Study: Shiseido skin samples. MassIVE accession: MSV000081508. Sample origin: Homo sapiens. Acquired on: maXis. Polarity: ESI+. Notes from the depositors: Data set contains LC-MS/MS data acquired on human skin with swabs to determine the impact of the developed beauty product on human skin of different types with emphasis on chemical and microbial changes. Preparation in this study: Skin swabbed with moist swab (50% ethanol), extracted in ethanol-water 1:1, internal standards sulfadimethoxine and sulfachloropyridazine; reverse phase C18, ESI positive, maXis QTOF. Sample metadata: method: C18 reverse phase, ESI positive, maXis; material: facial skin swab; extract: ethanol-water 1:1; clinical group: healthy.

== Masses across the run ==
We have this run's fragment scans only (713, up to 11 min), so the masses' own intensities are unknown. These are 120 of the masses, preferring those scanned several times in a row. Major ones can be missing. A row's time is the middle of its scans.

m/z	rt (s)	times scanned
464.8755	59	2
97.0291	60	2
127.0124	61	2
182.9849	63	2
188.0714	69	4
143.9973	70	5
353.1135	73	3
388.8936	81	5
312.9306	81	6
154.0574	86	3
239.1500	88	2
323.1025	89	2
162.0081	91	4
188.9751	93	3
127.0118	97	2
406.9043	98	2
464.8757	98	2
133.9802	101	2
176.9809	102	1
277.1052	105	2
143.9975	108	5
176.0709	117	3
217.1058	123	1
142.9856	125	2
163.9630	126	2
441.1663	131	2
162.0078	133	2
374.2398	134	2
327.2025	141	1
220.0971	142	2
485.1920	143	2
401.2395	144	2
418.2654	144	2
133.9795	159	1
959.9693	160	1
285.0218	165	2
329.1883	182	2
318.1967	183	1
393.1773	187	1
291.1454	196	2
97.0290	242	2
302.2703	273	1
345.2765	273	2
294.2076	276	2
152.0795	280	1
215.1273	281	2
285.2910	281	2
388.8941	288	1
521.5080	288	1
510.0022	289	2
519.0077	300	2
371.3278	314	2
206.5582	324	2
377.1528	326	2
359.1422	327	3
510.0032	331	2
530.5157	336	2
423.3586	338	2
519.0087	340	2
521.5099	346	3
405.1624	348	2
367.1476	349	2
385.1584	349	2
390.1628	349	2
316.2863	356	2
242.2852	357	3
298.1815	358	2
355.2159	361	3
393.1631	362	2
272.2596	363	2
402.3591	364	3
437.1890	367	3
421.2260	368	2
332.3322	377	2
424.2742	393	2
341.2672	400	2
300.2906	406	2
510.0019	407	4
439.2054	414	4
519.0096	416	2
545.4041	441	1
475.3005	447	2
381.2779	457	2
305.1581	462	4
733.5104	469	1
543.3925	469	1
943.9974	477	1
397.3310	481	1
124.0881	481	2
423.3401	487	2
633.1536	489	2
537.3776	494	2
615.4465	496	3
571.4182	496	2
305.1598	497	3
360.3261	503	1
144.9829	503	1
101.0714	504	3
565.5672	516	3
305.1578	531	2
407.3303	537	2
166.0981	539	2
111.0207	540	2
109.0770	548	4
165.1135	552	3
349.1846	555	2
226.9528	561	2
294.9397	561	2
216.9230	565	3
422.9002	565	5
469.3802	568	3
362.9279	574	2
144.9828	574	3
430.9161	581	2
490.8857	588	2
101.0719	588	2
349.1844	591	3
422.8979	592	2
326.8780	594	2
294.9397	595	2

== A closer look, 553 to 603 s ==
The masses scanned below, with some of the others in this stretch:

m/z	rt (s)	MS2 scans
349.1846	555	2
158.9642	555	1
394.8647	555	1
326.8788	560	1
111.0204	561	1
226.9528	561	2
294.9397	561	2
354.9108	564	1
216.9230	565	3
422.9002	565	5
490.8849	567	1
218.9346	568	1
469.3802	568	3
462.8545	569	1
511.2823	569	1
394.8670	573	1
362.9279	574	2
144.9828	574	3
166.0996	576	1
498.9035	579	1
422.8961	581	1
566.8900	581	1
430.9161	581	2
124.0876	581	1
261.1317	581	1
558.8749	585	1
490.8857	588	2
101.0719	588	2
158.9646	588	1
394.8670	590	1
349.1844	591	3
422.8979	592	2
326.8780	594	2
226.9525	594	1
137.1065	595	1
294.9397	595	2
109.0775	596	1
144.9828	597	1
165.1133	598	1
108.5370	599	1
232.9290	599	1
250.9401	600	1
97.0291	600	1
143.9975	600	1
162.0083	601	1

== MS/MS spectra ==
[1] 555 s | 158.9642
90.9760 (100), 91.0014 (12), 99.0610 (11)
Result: Reads as salt cluster ion. A better scan would help confirm this.

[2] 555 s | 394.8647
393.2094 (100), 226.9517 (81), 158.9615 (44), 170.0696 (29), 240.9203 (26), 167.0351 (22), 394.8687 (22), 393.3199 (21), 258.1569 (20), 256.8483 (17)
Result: Probably not a sample metabolite as such: salt cluster ion, C3H7O8Cl2Na5K+. A better scan would help confirm this.

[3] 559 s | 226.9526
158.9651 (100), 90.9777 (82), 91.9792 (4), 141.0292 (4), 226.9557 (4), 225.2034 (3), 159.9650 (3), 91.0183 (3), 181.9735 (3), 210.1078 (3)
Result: Reads as salt cluster ion.

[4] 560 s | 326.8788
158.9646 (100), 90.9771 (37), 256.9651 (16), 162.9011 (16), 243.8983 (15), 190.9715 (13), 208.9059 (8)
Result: Reads as inorganic or metal-containing ion.

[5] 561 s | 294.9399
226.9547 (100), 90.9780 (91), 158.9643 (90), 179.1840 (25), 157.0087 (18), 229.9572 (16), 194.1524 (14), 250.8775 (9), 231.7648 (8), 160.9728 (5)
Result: Reads as salt cluster ion.

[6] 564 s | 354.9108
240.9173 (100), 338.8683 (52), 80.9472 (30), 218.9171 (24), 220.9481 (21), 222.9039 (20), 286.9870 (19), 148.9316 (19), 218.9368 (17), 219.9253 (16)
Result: No confident match or formula.

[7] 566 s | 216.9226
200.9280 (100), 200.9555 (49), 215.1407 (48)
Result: Ion formula probably C5H4Cl3O3+.

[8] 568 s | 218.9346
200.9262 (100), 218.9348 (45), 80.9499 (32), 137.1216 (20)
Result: Reads as inorganic or metal-containing ion. A better scan would help confirm this.

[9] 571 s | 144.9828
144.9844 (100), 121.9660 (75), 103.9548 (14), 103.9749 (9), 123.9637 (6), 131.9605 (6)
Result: Ion formula probably C5H2N2NaS+. A better scan would help confirm this.

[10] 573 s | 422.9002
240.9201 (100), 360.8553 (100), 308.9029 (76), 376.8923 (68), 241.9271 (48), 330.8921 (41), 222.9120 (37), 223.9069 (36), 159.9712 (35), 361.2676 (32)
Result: Reads as inorganic or metal-containing ion. A better scan would help confirm this.

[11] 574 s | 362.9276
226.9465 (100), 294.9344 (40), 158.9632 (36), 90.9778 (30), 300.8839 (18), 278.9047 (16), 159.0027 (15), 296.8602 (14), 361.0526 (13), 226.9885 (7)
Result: Reads as salt cluster ion. A better scan would help confirm this.

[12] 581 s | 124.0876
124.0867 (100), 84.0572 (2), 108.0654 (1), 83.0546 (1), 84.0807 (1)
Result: Ion formula probably C6H10N3+.
Candidates for C6H9N3 [M+H]+, with the chance of each: benzene-1,3,5-triamine, Nc1cc(N)cc(N)c1 (35%); not listed (65%)
Peak assignments: 84.0572: C3H6N3+ (C3H4 lost); 84.0807: C5H10N+ (CN2 lost); 124.0867: C6H10N3+ precursor

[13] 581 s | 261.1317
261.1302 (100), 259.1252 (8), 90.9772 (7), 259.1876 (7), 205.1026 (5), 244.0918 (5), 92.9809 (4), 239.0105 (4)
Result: Composition C10H22NaO6+; not identified further. This ion alone may not settle the call.

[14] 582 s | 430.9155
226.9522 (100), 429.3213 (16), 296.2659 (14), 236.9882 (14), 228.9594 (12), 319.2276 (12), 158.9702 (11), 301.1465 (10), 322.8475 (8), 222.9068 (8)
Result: Reads as salt cluster ion. A better scan would help confirm this.

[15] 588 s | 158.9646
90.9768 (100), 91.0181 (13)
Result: Reads as salt cluster ion. A better scan would help confirm this.

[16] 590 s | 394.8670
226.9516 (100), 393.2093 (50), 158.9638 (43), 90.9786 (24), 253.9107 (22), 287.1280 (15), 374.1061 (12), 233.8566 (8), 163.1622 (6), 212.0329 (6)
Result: Reads as inorganic or metal-containing ion.

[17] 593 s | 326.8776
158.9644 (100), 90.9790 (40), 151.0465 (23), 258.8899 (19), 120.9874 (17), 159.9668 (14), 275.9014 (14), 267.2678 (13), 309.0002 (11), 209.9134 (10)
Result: Probably not a sample metabolite as such: salt cluster ion, C2H4O4Cl2F3Na3K+. A better scan would help confirm this.

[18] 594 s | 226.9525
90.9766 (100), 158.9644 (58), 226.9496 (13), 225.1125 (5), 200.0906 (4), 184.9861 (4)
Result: Reads as salt cluster ion.

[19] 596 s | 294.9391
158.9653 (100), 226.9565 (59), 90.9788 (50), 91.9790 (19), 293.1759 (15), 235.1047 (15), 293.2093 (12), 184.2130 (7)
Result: Reads as salt cluster ion.

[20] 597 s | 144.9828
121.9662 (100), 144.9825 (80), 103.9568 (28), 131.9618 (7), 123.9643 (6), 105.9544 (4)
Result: Reads as inorganic or metal-containing ion.

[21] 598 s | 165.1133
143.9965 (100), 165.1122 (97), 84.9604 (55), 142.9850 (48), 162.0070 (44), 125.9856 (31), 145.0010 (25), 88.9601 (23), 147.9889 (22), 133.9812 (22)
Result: Ion formula probably C8H13N4+. A better scan would help confirm this. Some main peaks are unassigned, so the spectrum may be mixed.

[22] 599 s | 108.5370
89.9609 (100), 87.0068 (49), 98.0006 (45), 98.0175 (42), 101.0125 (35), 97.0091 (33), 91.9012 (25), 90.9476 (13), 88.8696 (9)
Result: Reads as inorganic or metal-containing ion. A better scan would help confirm this.

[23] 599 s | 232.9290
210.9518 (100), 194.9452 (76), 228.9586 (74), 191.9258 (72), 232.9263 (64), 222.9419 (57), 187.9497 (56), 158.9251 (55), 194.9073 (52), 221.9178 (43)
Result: Ion formula probably C4H3NaO6PS+. This ion alone may not settle the call. Some main peaks are unassigned, so the spectrum may be mixed.

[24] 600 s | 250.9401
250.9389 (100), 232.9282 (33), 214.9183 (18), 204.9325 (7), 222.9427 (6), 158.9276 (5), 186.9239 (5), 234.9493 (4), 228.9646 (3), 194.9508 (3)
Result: Reads as inorganic or metal-containing ion.

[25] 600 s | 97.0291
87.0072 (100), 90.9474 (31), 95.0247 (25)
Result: Ion formula probably C5H5O2+. A better scan would help confirm this.

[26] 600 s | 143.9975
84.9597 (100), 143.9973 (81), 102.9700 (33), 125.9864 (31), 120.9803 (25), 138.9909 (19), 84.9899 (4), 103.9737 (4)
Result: Reads as inorganic or metal-containing ion.

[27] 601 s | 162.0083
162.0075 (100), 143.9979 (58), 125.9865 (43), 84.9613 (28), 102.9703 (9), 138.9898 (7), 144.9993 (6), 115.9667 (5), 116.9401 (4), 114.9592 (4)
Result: Reads as inorganic or metal-containing ion.

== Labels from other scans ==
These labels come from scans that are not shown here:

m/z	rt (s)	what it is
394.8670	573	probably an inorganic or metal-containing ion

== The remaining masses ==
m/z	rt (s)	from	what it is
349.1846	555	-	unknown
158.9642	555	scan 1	probably a salt cluster ion
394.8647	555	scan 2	probably a salt cluster ion
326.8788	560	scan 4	probably an inorganic or metal-containing ion
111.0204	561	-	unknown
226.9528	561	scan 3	probably a salt cluster ion
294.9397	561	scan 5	probably a salt cluster ion
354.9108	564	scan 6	unknown
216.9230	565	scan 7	tentatively C5H4Cl3O3+
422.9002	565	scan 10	probably an inorganic or metal-containing ion
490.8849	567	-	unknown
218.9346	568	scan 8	probably an inorganic or metal-containing ion
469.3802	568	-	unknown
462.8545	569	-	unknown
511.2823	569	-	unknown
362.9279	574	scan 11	probably a salt cluster ion
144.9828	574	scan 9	tentatively C5H2N2NaS+
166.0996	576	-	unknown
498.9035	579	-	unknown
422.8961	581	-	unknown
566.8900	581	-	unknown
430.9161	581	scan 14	probably a salt cluster ion
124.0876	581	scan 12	tentatively C6H10N3+
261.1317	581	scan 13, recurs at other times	probably C10H22NaO6+ (perhaps background, or a peak's tail)
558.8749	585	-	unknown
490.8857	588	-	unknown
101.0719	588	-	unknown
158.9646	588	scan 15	probably a salt cluster ion
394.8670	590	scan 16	probably an inorganic or metal-containing ion
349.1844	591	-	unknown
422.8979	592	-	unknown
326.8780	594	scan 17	probably a salt cluster ion
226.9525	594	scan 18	probably a salt cluster ion
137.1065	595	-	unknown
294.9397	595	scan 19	probably a salt cluster ion
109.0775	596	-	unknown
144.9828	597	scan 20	probably an inorganic or metal-containing ion
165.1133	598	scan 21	tentatively C8H13N4+ (the spectrum may be mixed)
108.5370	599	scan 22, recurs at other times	probably an inorganic or metal-containing ion (perhaps background, or a peak's tail)
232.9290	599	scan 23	tentatively C4H3NaO6PS+ (the spectrum may be mixed)
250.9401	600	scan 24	probably an inorganic or metal-containing ion
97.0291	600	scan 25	tentatively C5H5O2+
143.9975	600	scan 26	probably an inorganic or metal-containing ion
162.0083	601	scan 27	probably an inorganic or metal-containing ion